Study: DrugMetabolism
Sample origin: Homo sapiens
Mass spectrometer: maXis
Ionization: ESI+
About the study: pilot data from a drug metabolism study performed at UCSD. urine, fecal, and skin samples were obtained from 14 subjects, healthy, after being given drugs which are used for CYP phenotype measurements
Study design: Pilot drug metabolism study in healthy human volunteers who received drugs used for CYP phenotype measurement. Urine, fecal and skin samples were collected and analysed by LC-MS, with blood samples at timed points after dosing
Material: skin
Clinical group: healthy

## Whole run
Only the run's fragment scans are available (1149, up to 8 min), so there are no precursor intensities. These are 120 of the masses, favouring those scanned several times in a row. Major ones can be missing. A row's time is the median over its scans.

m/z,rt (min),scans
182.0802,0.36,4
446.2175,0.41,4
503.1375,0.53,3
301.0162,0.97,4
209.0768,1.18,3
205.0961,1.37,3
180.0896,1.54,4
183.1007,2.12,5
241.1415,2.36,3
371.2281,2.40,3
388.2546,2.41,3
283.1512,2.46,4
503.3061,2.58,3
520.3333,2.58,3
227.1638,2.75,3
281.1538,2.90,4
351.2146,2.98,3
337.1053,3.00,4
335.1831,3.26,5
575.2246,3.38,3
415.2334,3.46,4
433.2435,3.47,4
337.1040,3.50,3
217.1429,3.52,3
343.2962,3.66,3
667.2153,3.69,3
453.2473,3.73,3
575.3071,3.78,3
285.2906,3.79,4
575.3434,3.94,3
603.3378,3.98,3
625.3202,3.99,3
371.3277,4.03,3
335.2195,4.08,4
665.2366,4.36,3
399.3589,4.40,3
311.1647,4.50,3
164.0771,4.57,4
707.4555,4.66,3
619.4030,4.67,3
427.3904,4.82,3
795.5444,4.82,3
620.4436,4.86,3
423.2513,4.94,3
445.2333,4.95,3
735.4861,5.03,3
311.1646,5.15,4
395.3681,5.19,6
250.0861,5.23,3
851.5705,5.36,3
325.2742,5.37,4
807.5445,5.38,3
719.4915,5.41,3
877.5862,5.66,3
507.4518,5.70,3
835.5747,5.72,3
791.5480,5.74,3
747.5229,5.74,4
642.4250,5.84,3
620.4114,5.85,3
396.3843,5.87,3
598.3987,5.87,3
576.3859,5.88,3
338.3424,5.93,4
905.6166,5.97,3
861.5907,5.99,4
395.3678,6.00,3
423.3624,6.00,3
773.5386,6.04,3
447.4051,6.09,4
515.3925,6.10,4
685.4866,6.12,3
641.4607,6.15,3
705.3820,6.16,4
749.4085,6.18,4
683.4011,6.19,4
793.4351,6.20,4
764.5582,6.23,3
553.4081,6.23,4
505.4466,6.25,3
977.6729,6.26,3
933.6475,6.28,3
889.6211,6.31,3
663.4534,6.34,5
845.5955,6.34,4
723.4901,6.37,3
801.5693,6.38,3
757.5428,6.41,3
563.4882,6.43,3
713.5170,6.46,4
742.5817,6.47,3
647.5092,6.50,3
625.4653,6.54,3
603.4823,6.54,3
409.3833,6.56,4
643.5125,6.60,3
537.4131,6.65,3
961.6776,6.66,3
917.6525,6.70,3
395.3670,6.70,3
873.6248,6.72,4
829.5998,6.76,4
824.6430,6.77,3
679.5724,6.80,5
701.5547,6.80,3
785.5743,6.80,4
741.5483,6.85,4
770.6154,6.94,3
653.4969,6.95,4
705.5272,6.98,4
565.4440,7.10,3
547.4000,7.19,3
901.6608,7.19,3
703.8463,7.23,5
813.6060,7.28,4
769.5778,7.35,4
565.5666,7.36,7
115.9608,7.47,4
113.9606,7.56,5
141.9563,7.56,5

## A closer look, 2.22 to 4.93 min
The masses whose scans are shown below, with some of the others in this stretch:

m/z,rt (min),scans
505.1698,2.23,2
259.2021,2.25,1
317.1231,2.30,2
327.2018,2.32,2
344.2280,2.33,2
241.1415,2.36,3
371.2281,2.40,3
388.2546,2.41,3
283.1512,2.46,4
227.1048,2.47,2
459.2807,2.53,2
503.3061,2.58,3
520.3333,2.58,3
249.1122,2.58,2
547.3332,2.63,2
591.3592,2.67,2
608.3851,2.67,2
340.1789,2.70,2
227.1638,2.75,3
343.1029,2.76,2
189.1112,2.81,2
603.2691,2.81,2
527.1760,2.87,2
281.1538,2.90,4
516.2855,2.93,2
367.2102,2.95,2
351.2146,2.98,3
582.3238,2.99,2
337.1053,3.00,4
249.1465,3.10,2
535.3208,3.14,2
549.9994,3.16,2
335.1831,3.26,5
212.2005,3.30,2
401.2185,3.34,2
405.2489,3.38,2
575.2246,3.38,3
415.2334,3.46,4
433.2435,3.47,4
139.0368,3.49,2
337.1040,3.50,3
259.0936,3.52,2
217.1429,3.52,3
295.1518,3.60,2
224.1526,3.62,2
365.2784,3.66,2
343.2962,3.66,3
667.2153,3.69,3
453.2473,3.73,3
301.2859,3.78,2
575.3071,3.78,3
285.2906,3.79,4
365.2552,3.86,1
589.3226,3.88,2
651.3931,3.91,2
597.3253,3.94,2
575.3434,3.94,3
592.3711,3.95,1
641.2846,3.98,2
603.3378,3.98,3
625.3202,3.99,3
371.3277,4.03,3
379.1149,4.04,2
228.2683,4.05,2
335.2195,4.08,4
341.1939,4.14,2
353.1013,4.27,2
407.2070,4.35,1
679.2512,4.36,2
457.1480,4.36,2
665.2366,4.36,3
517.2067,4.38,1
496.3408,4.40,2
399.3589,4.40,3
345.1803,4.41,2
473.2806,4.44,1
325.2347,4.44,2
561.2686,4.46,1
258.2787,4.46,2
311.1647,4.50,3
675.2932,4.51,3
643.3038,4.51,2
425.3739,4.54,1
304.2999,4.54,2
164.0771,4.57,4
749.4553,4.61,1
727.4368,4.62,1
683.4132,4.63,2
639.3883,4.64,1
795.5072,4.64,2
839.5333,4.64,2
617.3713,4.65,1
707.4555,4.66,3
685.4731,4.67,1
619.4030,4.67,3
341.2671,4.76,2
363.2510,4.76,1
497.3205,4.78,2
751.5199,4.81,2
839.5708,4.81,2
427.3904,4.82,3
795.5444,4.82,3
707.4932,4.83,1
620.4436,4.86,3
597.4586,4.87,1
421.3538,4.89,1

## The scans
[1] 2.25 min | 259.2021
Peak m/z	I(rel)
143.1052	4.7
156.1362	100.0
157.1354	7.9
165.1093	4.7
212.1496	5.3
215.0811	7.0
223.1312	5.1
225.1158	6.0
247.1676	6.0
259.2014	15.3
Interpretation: Ranked ion formulas (unconfirmed): C13H27N2O3+ 0.19.

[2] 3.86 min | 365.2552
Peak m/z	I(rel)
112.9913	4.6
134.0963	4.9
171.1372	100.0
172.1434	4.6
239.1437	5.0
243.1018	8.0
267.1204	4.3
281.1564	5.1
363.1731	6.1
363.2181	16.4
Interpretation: Ranked ion formulas (unconfirmed): C18H37O7+ 0.10.

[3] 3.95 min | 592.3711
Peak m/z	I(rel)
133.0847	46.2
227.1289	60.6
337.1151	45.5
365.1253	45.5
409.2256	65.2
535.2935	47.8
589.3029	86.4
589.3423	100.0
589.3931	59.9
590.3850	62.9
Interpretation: Tentative composition C29H54NO11+. This ion alone may not settle the call.

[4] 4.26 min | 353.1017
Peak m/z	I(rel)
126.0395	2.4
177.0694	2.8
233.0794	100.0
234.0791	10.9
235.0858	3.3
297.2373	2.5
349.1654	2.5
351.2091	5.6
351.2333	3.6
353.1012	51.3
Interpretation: C18H18NaO6+; most likely C18H18O6 as [M+Na]+. No structure assigned. This scan alone may not settle the call.
Structure candidates for C18H18O6 [M+Na]+, most likely first: 4-(2-hydroxybenzoyl)oxybutyl 2-hydroxybenzoate, O=C(OCCCCOC(=O)c1ccccc1O)c1ccccc1O (in silico) (0.14); 3-(2-hydroxybenzoyl)oxybutyl 2-hydroxybenzoate, CC(CCOC(=O)c1ccccc1O)OC(=O)c1ccccc1O (0.05); something else (0.81)

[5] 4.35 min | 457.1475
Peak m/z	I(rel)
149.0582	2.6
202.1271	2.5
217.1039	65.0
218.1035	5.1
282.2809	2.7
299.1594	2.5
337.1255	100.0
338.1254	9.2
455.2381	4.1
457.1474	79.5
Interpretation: Tentative composition C22H26NaO9+.

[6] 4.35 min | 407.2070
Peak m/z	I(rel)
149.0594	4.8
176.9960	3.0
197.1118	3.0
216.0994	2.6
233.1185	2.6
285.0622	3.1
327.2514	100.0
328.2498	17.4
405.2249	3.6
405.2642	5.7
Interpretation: C17H36NaO7S+; most likely C17H36O7S as [M+Na]+. No structure assigned.
Structure candidates for C17H36O7S [M+Na]+, most likely first: 2-[2-(2-undecoxyethoxy)ethoxy]ethyl hydrogen sulfate, CCCCCCCCCCCOCCOCCOCCOS(=O)(=O)O (0.46); something else (0.54)
Peak assignments: 149.0594 C9H9O2+; 327.2514 C17H36NaO4+ (SO3 lost)

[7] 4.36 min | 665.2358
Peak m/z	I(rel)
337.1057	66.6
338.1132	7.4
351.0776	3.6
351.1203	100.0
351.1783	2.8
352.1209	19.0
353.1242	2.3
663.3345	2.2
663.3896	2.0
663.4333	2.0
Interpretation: Ranked ion formulas (unconfirmed): C32H42O13P+ 0.09.

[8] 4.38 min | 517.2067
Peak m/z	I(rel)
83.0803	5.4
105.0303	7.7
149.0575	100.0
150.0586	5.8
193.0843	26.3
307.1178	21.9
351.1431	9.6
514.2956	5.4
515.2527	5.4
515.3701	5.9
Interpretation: Tentative composition C27H33O10+.
Structure candidates for C27H32O10 [M+H]+, most likely first: O=C(CCCC(=O)OCCOCCOC(=O)c1ccccc1)OCCOCCOC(=O)c1ccccc1 (in silico) (0.17); something else (0.83)
Peak assignments: 149.0575 C9H9O2+; 193.0843 C11H13O3+; 307.1178 C16H19O6+; 351.1431 C18H23O7+

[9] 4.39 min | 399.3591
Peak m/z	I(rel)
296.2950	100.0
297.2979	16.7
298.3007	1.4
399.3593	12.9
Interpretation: Likely pendecamaine, CCCCCCCCCCCCCCCC(=O)NCCC[N+](C)(C)CC(=O)[O-] or a close isomer (C23H46N2O3, [M+H]+). Class: Carboxylic acids and derivatives.
Peak assignments: 296.2950 C19H38NO+; 399.3593 C23H47N2O3+ precursor

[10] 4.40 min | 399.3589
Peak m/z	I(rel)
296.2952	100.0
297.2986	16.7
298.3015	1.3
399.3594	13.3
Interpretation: Likely pendecamaine, CCCCCCCCCCCCCCCC(=O)NCCC[N+](C)(C)CC(=O)[O-] or a close isomer (C23H46N2O3, [M+H]+).
Peak assignments: 296.2952 C19H38NO+; 399.3594 C23H47N2O3+ precursor

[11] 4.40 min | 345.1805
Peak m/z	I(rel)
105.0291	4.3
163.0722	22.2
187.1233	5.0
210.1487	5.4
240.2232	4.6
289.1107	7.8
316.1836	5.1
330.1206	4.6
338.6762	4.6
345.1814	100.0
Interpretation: Tentative composition C19H25N2O4+.

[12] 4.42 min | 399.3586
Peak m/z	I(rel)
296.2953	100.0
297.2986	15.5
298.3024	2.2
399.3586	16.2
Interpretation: Likely pendecamaine, CCCCCCCCCCCCCCCC(=O)NCCC[N+](C)(C)CC(=O)[O-] or a close isomer (C23H46N2O3, [M+H]+). Class: Carboxylic acids and derivatives.
Peak assignments: 296.2953 C19H38NO+; 399.3586 C23H47N2O3+ precursor

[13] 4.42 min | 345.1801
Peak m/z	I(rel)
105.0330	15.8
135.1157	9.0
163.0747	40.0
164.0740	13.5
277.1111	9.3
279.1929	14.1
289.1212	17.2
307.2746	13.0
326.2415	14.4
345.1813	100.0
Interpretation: Tentative composition C19H25N2O4+.

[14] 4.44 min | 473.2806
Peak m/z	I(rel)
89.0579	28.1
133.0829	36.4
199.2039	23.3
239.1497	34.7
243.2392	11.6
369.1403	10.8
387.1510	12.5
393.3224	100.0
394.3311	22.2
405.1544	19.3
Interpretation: Neutral losses: SO3 to 393.3224. Small ions: 89.0579 C4H9O2+.

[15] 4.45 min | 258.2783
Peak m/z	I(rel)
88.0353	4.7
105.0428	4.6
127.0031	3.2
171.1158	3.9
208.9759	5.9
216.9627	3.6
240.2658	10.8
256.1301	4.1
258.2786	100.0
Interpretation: Tentative composition C16H36NO+. This scan alone may not settle the call.

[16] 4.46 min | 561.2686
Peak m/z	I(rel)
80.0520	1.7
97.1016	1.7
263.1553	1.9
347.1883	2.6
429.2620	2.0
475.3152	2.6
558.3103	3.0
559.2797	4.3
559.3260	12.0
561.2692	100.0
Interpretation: Small ions: 97.1016 C7H13+.

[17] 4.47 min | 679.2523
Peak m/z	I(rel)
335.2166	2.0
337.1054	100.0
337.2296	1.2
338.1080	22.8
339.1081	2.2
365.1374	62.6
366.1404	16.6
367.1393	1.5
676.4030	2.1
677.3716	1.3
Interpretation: Ranked ion formulas (unconfirmed): C40H39O10+ 0.21.

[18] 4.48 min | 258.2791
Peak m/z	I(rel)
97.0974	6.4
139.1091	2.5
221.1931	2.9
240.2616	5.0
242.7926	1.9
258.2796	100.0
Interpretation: Tentative composition C16H36NO+. This scan alone may not settle the call.

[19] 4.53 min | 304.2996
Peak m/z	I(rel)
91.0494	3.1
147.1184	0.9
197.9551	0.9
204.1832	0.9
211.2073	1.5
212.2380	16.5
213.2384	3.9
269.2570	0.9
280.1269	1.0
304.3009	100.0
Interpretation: Composition C21H38N+; not identified further. This scan alone may not settle the call.
Peak assignments: 212.2380 C14H30N+ (C7H8 lost); 304.3009 C21H38N+ precursor

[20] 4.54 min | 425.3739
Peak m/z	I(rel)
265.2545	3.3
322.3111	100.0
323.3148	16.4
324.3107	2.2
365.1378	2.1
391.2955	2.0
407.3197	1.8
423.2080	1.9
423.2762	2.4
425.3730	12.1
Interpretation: [M+H]+ of C25H48N2O3; a weak lead is CCCCCCCCC=CCCCCCCCC(=O)NCCC[N+](C)(C)CC(=O)[O-] or something close to it.
Peak assignments: 322.3111 C21H40NO+; 425.3730 C25H49N2O3+ precursor

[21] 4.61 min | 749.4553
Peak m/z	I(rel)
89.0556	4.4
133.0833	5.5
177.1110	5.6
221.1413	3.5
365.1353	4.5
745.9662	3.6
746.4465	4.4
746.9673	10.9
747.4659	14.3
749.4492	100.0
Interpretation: Tentative composition C34H69O17+.

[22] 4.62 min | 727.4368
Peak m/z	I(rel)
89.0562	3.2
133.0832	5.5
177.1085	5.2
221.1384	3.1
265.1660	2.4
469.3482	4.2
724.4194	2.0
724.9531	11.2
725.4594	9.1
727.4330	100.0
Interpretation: No confident match or formula.

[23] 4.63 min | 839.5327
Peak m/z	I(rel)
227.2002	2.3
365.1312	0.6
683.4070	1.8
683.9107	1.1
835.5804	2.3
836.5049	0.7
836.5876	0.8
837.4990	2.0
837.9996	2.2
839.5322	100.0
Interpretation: Tentative composition C40H80NaO16+.

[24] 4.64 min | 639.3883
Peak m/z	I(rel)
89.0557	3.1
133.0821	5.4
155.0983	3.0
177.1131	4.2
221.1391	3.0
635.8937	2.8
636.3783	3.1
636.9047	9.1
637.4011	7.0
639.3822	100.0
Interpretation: Unknown.

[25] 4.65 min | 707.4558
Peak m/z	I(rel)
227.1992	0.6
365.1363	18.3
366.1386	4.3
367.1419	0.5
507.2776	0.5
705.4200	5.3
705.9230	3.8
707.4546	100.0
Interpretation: Tentative composition C34H68NaO13+. This ion alone may not settle the call.

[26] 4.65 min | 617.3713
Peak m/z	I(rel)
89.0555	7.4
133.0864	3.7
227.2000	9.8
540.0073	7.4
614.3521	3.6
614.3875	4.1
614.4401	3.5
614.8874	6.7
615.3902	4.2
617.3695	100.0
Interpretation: Tentative composition C28H57O14+. This scan alone may not settle the call.

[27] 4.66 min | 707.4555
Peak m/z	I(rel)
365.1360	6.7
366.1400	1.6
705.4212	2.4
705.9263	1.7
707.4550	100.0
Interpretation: Tentative composition C34H68NaO13+. This ion alone may not settle the call.

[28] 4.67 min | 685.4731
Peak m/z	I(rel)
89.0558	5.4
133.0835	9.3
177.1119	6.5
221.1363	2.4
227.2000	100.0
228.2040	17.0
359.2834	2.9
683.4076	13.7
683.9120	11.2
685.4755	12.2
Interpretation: Likely CCCCCCCCCCCC(=O)OCCOCCOCCOCCOCCOCCOCCOCCOCCOCCOCCO or a close isomer (C34H68O13, [M+H]+).
Peak assignments: 133.0835 C6H13O3+; 177.1119 C8H17O4+; 227.2000 C14H27O2+; 685.4755 C34H69O13+ precursor

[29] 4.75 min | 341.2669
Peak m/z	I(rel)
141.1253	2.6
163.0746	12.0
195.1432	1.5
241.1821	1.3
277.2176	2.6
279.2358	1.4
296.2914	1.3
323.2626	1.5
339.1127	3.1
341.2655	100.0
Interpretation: Tentative composition C20H37O4+. This ion alone may not settle the call.
Peak assignments: 141.1253 C9H17O+; 163.0746 C10H11O2+; 341.2655 C20H37O4+ precursor

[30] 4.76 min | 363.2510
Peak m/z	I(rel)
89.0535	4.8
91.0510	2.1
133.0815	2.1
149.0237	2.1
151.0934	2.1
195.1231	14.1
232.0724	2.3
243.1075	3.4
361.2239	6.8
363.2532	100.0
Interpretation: Unassigned.

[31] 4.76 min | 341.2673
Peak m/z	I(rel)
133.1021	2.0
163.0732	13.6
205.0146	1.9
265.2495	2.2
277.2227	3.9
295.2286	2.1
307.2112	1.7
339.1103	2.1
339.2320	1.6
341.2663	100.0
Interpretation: Tentative composition C20H37O4+. This ion alone may not settle the call.

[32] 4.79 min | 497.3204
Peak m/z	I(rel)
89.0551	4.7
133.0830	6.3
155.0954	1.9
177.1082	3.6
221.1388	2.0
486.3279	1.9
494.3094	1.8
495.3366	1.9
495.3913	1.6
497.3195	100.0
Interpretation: Unknown.

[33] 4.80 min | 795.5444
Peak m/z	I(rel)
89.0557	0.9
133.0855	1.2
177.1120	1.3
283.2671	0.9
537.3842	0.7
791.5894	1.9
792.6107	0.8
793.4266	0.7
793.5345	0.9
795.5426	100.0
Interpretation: Tentative composition C39H80NaO14+. This ion alone may not settle the call.

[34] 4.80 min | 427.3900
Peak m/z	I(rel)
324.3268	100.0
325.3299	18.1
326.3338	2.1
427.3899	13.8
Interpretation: [M+H]+ of C25H50N2O3; a weak lead is carboxymethyl-dimethyl-[3-(octadecanoylamino)propyl]azanium, CCCCCCCCCCCCCCCCCC(=O)NCCC[N+](C)(C)CC(=O)[O-] or something close to it.
Peak assignments: 324.3268 C21H42NO+; 427.3899 C25H51N2O3+ precursor

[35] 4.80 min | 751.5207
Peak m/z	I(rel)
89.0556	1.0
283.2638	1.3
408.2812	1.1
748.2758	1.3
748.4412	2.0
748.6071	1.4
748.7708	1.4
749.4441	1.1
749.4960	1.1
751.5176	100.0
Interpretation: Composition C37H76NaO13+; not identified further. This ion alone may not settle the call.

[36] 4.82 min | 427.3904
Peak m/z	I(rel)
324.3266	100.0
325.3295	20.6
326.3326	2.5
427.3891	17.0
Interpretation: [M+H]+ of C25H50N2O3; a weak lead is carboxymethyl-dimethyl-[3-(octadecanoylamino)propyl]azanium, CCCCCCCCCCCCCCCCCC(=O)NCCC[N+](C)(C)CC(=O)[O-] or something close to it.
Peak assignments: 324.3266 C21H42NO+; 427.3891 C25H51N2O3+ precursor

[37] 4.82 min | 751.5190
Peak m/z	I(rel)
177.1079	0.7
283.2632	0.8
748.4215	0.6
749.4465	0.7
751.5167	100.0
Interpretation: Tentative composition C37H76NaO13+. This ion alone may not settle the call.

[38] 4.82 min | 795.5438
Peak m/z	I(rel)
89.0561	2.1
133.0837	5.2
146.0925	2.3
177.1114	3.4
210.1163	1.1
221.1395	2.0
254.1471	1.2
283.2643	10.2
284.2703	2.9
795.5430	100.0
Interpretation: Tentative composition C39H80NaO14+. This ion alone may not settle the call.
Peak assignments: 133.0837 C6H13O3+; 177.1114 C8H17O4+; 283.2643 C18H35O2+; 795.5430 C39H80NaO14+ precursor

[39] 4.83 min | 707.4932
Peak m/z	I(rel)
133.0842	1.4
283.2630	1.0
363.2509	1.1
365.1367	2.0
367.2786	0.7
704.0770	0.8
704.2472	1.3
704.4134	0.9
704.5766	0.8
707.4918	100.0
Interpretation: Tentative composition C35H72NaO12+. This ion alone may not settle the call.

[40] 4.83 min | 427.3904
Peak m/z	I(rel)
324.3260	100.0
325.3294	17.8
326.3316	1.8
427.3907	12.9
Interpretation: [M+H]+ of C25H50N2O3; a weak lead is carboxymethyl-dimethyl-[3-(octadecanoylamino)propyl]azanium, CCCCCCCCCCCCCCCCCC(=O)NCCC[N+](C)(C)CC(=O)[O-] or something close to it.
Peak assignments: 324.3260 C21H42NO+; 427.3907 C25H51N2O3+ precursor

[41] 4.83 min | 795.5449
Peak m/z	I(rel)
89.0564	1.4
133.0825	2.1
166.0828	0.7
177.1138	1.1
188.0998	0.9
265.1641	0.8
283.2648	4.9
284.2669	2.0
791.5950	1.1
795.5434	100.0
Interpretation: Tentative composition C39H80NaO14+. This ion alone may not settle the call.

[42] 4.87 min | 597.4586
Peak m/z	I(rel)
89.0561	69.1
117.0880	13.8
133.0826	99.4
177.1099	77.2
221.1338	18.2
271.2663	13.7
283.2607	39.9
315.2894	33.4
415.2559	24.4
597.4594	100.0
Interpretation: C31H65O10+; most likely C31H64O10 as [M+H]+. No structure assigned.

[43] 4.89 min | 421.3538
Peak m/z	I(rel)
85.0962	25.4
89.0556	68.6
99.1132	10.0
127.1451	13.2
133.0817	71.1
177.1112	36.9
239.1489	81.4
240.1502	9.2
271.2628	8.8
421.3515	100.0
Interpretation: Composition C23H49O6+; not identified further. This scan alone may not settle the call.

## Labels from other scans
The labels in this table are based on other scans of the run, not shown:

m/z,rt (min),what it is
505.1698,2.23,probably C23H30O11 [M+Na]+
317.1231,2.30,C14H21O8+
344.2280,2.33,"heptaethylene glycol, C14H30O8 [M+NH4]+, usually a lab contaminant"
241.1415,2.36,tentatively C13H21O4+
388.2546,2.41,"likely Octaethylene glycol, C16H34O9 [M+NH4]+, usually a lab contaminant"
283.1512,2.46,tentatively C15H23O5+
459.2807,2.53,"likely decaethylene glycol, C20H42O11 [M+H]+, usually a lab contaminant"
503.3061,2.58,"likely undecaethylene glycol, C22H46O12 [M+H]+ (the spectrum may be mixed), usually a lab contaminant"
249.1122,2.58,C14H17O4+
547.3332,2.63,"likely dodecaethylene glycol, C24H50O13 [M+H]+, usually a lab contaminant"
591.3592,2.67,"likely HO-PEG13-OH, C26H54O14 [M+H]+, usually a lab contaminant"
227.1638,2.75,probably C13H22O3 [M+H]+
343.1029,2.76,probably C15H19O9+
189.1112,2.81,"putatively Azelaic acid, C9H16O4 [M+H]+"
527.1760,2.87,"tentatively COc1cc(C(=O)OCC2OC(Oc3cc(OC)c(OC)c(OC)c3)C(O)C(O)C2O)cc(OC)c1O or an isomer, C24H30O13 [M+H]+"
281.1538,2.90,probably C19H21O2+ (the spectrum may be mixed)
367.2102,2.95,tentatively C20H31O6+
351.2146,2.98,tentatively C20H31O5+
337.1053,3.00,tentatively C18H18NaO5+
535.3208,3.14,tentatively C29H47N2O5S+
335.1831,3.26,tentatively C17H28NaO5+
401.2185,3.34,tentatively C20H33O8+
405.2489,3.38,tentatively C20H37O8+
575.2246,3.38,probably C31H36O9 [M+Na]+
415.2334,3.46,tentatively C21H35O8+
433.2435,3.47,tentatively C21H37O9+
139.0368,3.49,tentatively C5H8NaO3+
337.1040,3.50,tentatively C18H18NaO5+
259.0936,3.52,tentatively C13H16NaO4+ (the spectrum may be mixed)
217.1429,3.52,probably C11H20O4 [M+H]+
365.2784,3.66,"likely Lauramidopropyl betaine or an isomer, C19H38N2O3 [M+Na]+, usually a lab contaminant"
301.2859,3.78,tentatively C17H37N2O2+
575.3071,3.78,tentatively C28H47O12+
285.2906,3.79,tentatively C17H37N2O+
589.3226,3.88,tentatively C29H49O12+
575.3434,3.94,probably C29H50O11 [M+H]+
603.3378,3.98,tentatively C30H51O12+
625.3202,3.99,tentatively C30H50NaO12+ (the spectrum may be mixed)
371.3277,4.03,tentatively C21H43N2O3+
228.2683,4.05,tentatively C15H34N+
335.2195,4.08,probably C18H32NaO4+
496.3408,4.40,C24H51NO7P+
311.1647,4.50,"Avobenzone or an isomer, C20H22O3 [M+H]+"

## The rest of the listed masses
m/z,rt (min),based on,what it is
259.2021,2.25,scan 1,not assigned
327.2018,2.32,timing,"probably [M+H]+ of the molecule that gives 344.2280 (heptaethylene glycol), usually a lab contaminant"
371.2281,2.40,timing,"probably [M+H]+ of the molecule that gives 388.2546 (likely Octaethylene glycol), usually a lab contaminant"
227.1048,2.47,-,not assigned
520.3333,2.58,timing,"probably [M+NH4]+ of the molecule that gives 503.3061 (likely undecaethylene glycol), usually a lab contaminant"
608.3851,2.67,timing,"probably [M+NH4]+ of the molecule that gives 591.3592 (likely HO-PEG13-OH), usually a lab contaminant"
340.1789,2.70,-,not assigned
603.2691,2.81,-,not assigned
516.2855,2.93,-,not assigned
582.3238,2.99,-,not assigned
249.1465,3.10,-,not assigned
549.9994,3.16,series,"probably a PEG-type polymer or detergent, one of a series 44.026 Da apart in neutral mass"
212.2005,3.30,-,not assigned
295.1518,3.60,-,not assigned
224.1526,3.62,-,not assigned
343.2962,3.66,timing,"probably [M+H]+ of the molecule that gives 365.2784 (likely Lauramidopropyl betaine or an isomer), usually a lab contaminant"
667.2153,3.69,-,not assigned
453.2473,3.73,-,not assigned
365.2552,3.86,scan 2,not assigned
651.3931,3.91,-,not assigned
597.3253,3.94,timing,probably [M+Na]+ of the molecule that gives 575.3434 (C29H50O11)
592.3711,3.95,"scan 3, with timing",probably [M+NH4]+ of the molecule that gives 575.3434 (C29H50O11)
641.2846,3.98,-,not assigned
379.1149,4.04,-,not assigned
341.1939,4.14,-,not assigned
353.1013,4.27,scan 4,probably C18H18O6 [M+Na]+
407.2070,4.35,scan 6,probably C17H36O7S [M+Na]+
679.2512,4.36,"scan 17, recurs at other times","not assigned (perhaps background, or a peak's tail)"
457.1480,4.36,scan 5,tentatively C22H26NaO9+
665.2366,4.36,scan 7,not assigned
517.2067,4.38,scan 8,tentatively C27H33O10+
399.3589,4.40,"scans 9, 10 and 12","likely pendecamaine or an isomer, C23H46N2O3 [M+H]+, usually a lab contaminant"
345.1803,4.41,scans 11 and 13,tentatively C19H25N2O4+
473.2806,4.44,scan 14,not assigned
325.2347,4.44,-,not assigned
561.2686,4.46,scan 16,not assigned
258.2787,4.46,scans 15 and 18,tentatively C16H36NO+
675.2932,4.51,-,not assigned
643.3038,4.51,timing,probably [2M+Na]+ of the molecule that gives 311.1647 (Avobenzone or an isomer)
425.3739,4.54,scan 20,"tentatively CCCCCCCCC=CCCCCCCCC(=O)NCCC[N+](C)(C)CC(=O)[O-] or an isomer, C25H48N2O3 [M+H]+, usually a lab contaminant"
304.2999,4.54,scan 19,probably C21H38N+
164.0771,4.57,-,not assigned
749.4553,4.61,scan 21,tentatively C34H69O17+
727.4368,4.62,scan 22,not assigned
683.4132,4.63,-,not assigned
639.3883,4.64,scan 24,not assigned
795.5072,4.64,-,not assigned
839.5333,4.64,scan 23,tentatively C40H80NaO16+
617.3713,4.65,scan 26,tentatively C28H57O14+
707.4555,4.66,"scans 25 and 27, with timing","probably [M+Na]+ of the molecule that gives 685.4731 (C34H68O13), usually a lab contaminant"
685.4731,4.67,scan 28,"likely CCCCCCCCCCCC(=O)OCCOCCOCCOCCOCCOCCOCCOCCOCCOCCOCCO or an isomer, C34H68O13 [M+H]+, usually a lab contaminant"
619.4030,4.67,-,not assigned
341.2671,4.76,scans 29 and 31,tentatively C20H37O4+
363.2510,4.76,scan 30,not assigned
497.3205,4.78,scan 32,not assigned
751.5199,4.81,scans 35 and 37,probably C37H76NaO13+
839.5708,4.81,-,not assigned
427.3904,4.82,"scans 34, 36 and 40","tentatively carboxymethyl-dimethyl-[3-(octadecanoylamino)propyl]azanium or an isomer, C25H50N2O3 [M+H]+, usually a lab contaminant"
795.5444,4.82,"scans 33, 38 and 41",tentatively C39H80NaO14+
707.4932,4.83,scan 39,tentatively C35H72NaO12+
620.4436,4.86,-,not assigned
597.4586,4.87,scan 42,probably C31H64O10 [M+H]+
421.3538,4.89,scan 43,probably C23H49O6+

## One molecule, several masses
- At 2.33 min, 2 masses probably come from one molecule, heptaethylene glycol (C14H30O8), usually a lab contaminant: 344.2280 [M+NH4]+ and 327.2018 [M+H]+.
- At 2.41 min, 2 masses probably come from one molecule, likely Octaethylene glycol (C16H34O9), usually a lab contaminant: 388.2546 [M+NH4]+ and 371.2281 [M+H]+.
- At 2.58 min, 2 masses probably come from one molecule, likely undecaethylene glycol (C22H46O12), usually a lab contaminant: 503.3061 [M+H]+ and 520.3333 [M+NH4]+.
- At 2.67 min, 2 masses probably come from one molecule, likely HO-PEG13-OH (C26H54O14), usually a lab contaminant: 591.3592 [M+H]+ and 608.3851 [M+NH4]+.
- At 3.66 min, 2 masses probably come from one molecule, likely Lauramidopropyl betaine or an isomer (C19H38N2O3), usually a lab contaminant: 365.2784 [M+Na]+ and 343.2962 [M+H]+.
- At 3.94 min, 3 masses probably come from one molecule, C29H50O11: 575.3434 [M+H]+, 597.3253 [M+Na]+ and 592.3711 [M+NH4]+.
- At 4.50 min, 2 masses probably come from one molecule, Avobenzone or an isomer (C20H22O3): 311.1647 [M+H]+ and 643.3038 [2M+Na]+.
- At 4.67 min, 2 masses probably come from one molecule, likely CCCCCCCCCCCC(=O)OCCOCCOCCOCCOCCOCCOCCOCCOCCOCCOCCO or an isomer (C34H68O13), usually a lab contaminant: 685.4731 [M+H]+ and 707.4555 [M+Na]+.